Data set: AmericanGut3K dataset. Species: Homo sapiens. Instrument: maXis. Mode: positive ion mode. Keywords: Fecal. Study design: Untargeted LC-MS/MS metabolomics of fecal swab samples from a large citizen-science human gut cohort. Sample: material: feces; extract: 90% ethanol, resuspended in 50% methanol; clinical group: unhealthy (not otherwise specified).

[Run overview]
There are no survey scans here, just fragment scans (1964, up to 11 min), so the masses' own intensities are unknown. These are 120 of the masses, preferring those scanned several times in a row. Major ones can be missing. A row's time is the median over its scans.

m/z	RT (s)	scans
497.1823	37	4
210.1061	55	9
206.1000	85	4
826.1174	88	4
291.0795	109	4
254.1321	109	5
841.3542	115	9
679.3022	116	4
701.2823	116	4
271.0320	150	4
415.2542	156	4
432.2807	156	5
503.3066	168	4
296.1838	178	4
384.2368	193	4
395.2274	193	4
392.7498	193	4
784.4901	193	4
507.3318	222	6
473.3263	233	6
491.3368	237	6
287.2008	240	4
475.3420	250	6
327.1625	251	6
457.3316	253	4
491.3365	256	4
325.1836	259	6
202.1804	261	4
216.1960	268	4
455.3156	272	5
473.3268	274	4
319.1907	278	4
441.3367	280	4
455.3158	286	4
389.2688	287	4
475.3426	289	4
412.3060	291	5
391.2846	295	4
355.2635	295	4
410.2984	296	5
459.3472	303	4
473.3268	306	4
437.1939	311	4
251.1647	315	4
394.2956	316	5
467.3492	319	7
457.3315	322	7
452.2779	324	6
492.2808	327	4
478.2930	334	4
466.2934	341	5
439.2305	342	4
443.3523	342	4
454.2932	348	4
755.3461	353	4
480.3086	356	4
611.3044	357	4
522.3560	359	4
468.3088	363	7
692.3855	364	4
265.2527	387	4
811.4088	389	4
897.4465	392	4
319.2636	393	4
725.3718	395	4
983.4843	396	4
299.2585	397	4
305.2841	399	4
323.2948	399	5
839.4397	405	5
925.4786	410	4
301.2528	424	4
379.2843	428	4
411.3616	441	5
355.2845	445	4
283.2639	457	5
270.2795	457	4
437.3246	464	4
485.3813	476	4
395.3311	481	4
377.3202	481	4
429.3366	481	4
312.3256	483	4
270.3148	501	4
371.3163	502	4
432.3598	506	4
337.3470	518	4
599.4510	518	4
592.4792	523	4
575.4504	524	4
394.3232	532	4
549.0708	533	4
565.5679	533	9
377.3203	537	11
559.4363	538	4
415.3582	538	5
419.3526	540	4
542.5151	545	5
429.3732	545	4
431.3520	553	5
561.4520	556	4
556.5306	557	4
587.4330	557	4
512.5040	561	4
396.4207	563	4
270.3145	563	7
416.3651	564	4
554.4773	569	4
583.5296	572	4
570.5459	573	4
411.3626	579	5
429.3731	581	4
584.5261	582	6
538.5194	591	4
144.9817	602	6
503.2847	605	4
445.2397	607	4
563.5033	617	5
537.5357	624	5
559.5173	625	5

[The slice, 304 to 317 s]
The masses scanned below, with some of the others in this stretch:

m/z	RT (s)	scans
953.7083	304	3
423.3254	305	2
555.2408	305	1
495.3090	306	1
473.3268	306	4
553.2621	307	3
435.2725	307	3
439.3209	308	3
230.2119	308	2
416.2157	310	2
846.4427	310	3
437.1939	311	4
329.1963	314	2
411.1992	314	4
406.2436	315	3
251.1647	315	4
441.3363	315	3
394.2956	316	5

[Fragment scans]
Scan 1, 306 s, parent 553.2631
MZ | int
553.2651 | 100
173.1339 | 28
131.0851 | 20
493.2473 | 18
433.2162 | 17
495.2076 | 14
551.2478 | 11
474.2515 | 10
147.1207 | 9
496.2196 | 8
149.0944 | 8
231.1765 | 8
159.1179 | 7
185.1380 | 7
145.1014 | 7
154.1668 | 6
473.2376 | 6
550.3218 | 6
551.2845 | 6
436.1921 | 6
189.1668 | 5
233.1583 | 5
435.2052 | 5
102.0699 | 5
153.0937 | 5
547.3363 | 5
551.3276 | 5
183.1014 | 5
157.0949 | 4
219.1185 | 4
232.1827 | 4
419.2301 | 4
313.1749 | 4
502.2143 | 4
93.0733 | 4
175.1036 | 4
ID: Tentative composition C26H42NaO11+. This scan alone may not settle the call.

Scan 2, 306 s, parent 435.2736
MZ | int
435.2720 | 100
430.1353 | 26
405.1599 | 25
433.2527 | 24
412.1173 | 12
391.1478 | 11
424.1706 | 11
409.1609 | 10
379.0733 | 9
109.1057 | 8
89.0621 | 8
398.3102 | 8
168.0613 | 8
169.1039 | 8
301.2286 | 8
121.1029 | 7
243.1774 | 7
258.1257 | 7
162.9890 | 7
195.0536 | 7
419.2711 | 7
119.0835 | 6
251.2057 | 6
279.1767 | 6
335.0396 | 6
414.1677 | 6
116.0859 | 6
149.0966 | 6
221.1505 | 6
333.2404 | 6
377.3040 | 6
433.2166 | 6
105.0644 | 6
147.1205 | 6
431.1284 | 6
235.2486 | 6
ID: By mass alone: 149.0966 C10H13O+.

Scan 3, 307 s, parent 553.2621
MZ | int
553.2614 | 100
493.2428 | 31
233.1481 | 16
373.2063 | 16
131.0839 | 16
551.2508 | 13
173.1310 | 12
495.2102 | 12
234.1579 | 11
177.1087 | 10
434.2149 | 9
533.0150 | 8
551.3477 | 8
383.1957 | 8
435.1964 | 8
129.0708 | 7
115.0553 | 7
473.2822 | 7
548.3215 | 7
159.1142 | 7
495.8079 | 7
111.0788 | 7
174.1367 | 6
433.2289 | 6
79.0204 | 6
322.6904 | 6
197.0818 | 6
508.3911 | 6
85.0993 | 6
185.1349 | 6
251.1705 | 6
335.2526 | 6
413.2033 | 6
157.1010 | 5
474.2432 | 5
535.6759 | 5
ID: Tentative composition C26H42NaO11+.

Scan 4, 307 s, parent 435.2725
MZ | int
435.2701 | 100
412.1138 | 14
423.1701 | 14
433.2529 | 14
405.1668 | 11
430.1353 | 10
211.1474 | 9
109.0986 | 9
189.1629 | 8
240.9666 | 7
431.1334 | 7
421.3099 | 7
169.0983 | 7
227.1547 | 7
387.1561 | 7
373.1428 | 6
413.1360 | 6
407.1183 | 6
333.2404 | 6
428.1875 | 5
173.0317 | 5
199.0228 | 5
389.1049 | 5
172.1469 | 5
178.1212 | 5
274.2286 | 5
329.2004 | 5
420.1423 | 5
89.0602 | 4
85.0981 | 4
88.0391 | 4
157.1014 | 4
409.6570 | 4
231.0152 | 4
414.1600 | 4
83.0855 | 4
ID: By mass alone: 157.1014 C12H13+, 89.0602 C4H9O2+, 88.0391 C3H6NO2+, 83.0855 C6H11+. Commonly read as 89.0602 (polyethylene glycol unit), though other structures fit.

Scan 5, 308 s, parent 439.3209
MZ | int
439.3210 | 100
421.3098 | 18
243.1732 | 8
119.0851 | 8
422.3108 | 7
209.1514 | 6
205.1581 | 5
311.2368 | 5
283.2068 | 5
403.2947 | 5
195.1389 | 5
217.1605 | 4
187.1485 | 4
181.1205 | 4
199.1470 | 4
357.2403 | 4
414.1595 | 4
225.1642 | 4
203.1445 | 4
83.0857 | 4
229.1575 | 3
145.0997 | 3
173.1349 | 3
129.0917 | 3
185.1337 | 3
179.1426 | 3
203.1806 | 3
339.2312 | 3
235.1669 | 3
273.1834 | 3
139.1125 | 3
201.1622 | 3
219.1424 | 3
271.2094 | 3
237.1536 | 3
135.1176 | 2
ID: Composition C29H43O3+; not identified further.
Peaks:
- 439.3210: C29H43O3+ precursor
- 421.3098: C29H41O2+ loss of H2O
- 357.2403: C23H33O3+ loss of C6H10
- 339.2312: C23H31O2+
- 311.2368: C22H31O+
- 283.2068: C20H27O+
- 273.1834: C18H25O2+
- 243.1732: C17H23O+
- 229.1575: C16H21O+
- 225.1642: C17H21+
- 205.1581: C14H21O+
- 203.1806: C15H23+
- 199.1470: C15H19+
- 195.1389: C12H19O2+
- 187.1485: C14H19+
- 179.1426: C12H19O+
- 139.1125: C9H15O+
- 135.1176: C10H15+
- 129.0917: C7H13O2+
- 119.0851: C9H11+
- 83.0857: C6H11+

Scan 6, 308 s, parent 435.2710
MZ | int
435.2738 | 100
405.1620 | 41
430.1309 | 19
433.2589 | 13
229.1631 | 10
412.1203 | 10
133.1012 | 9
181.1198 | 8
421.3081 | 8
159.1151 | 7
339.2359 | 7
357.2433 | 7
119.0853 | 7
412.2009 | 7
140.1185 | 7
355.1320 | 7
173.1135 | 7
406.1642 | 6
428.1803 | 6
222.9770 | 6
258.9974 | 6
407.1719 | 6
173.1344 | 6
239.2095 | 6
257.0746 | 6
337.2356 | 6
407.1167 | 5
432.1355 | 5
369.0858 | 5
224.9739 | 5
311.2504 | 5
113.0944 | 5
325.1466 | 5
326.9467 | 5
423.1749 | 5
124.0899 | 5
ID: By mass alone: 133.1012 C10H13+, 119.0853 C9H11+.

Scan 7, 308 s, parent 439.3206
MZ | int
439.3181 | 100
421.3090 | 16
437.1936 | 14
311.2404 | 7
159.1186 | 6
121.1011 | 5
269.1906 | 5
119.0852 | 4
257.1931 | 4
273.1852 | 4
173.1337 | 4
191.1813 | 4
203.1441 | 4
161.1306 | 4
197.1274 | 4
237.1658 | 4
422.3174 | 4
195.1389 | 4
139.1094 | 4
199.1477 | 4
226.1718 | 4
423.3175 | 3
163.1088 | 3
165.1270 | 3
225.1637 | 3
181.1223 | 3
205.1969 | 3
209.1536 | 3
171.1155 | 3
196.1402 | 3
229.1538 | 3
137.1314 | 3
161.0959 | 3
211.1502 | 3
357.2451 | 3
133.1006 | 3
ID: Composition C29H43O3+; not identified further.

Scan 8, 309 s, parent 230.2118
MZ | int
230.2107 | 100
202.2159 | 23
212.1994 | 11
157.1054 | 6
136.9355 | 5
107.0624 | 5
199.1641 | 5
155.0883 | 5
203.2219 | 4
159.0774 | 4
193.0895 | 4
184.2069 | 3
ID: Composition C13H28NO2+; not identified further.

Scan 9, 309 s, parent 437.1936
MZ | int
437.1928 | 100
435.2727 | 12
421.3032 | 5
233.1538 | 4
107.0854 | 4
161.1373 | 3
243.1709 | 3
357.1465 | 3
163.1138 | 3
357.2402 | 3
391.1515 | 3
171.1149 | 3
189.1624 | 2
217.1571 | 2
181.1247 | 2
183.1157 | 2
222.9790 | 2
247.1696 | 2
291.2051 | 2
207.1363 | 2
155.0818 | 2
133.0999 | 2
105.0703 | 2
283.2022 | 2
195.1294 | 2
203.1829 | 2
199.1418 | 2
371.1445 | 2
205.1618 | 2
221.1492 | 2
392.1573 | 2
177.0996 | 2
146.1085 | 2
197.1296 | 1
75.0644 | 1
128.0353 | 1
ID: Tentative composition C24H30NaO6+.

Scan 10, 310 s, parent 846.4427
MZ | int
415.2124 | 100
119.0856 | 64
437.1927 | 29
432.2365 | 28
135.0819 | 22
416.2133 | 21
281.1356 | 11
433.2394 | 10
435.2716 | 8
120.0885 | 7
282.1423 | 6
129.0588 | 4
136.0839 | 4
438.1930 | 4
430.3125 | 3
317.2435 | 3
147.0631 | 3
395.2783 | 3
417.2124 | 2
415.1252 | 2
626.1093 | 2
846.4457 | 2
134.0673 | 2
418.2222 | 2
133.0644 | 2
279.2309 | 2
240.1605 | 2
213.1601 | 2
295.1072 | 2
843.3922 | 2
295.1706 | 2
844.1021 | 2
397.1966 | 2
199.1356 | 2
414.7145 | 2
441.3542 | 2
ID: Tentative composition C48H64NO12+. This ion alone may not settle the call.
Peaks:
- 846.4457: C48H64NO12+ precursor
- 437.1927: C33H25O+
- 435.2716: C25H39O6+
- 432.2365: C24H34NO6+
- 415.2124: C24H31O6+
- 119.0856: C9H11+

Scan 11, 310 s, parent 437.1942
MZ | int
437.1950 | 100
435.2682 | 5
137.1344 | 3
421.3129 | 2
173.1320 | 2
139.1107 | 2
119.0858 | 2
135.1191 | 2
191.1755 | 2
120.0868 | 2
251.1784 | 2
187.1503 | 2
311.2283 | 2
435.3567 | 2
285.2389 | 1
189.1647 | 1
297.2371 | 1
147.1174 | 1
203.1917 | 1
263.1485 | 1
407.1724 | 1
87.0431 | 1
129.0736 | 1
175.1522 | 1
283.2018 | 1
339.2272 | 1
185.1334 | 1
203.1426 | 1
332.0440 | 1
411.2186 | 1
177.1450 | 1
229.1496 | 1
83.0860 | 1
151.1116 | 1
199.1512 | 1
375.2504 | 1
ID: Tentative composition C24H30NaO6+. This scan alone may not settle the call.

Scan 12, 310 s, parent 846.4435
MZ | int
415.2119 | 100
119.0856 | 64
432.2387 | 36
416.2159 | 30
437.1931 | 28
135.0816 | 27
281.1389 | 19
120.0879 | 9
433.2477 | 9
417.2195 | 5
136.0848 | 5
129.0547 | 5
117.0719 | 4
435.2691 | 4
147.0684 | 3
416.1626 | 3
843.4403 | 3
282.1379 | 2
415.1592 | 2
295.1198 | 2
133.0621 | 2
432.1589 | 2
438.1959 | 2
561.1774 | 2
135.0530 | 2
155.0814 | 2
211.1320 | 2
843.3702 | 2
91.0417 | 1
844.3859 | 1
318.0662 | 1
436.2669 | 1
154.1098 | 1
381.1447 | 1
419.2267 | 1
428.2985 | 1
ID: Tentative composition C48H64NO12+. This ion alone may not settle the call.
Peaks:
- 437.1931: C26H29O6+
- 435.2691: C32H35O+
- 432.2387: C24H34NO6+
- 415.2119: C24H31O6+
- 281.1389: C15H21O5+
- 129.0547: C6H9O3+
- 119.0856: C9H11+

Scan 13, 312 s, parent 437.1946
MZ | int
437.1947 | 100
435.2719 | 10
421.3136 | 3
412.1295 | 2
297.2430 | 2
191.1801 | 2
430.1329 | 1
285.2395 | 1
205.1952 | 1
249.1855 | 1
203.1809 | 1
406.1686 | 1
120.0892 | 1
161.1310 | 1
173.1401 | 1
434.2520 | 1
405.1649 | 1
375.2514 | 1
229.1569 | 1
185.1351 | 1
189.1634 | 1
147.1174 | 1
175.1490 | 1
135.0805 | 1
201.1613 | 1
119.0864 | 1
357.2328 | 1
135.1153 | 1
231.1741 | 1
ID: Tentative composition C24H30NaO6+. This scan alone may not settle the call.

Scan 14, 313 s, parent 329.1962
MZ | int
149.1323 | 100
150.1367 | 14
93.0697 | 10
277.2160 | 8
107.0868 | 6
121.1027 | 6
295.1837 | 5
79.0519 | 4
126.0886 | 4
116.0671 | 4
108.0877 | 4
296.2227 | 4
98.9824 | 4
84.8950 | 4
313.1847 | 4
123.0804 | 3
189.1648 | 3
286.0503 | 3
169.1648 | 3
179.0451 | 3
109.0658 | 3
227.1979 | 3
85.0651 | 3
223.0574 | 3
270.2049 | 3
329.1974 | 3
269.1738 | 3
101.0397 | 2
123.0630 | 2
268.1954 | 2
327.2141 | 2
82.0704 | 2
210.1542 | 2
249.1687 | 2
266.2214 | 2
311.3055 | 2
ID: Ion C17H29O6+, likely [M+H]+ of C17H28O6; structure open. This scan alone may not settle the call.
Peaks:
- 329.1974: C17H29O6+ precursor
- 149.1323: C11H17+
- 93.0697: C7H9+

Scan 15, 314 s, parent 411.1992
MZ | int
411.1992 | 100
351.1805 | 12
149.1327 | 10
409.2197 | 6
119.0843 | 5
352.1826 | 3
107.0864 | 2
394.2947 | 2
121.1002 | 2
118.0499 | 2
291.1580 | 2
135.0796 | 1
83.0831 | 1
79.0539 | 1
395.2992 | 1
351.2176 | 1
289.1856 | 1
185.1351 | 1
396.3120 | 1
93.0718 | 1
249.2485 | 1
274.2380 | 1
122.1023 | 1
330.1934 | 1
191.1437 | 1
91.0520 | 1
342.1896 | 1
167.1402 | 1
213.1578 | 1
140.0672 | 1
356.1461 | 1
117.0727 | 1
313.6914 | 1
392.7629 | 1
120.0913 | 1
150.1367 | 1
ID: Tentative composition C19H32NaO8+. This scan alone may not settle the call.
Peaks:
- 411.1992: C19H32NaO8+ precursor
- 351.1805: C19H27O6+
- 191.1437: C13H19O+
- 167.1402: C9H20NaO+
- 149.1327: C11H17+
- 135.0796: C9H11O+
- 121.1002: C9H13+
- 107.0864: C8H11+
- 79.0539: C6H7+

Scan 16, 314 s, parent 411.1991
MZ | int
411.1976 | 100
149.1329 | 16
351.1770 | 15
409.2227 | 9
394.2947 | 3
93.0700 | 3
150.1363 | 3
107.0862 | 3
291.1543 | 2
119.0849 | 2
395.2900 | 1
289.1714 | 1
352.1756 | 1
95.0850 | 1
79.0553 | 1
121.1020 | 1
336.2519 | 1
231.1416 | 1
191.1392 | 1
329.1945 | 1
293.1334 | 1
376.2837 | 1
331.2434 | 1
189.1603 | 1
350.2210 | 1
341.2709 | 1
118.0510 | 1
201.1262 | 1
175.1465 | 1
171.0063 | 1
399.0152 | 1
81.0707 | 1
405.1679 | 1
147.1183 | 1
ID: Ion C19H32NaO8+, likely [M+Na]+ of C19H32O8; structure open. Likely class: Carboxylic acids and derivatives.
Peaks:
- 411.1976: C19H32NaO8+ precursor
- 351.1770: C17H28NaO6+ loss of C2H4O2
- 149.1329: C11H17+
- 121.1020: C9H13+
- 119.0849: C9H11+
- 107.0862: C8H11+
- 95.0850: C7H11+
- 93.0700: C7H9+

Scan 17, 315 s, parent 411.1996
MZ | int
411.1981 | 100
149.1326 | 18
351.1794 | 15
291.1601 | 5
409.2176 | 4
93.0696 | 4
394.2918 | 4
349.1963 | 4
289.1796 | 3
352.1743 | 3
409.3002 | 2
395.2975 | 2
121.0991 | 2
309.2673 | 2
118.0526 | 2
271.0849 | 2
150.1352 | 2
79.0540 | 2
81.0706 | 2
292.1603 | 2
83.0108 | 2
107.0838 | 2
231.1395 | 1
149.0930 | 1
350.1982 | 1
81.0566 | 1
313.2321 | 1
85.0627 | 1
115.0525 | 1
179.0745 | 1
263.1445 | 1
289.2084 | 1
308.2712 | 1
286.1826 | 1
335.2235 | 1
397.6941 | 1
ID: Tentative composition C19H32NaO8+.
Peaks:
- 411.1981: C19H32NaO8+ precursor
- 349.1963: C18H30NaO5+ loss of CH2O3
- 291.1601: C17H23O4+
- 289.1796: C18H25O3+
- 149.1326: C11H17+
- 149.0930: C8H14NaO+
- 93.0696: C7H9+
- 83.0108: C2H4NaO2+
- 81.0706: C6H9+
- 79.0540: C6H7+

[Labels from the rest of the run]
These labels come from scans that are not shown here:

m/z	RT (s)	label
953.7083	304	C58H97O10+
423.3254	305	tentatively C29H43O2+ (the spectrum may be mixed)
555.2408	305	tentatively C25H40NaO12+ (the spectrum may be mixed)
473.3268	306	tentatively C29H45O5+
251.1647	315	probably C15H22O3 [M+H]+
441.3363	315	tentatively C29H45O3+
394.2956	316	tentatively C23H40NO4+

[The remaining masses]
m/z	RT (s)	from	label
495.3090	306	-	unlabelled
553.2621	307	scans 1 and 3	tentatively C26H42NaO11+
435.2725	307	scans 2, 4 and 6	unlabelled
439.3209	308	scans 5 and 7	C29H43O3+
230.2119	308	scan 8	probably C13H28NO2+
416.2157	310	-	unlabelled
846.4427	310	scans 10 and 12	tentatively C48H64NO12+
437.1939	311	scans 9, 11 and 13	tentatively C24H30NaO6+
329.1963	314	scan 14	probably C17H28O6 [M+H]+
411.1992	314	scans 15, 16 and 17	probably C19H32O8 [M+Na]+
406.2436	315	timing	probably [M+NH4]+ of the molecule that gives 411.1992 (C19H32O8)

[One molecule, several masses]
- At 314 s, 2 masses probably come from one molecule, C19H32O8: 411.1992 [M+Na]+ and 406.2436 [M+NH4]+.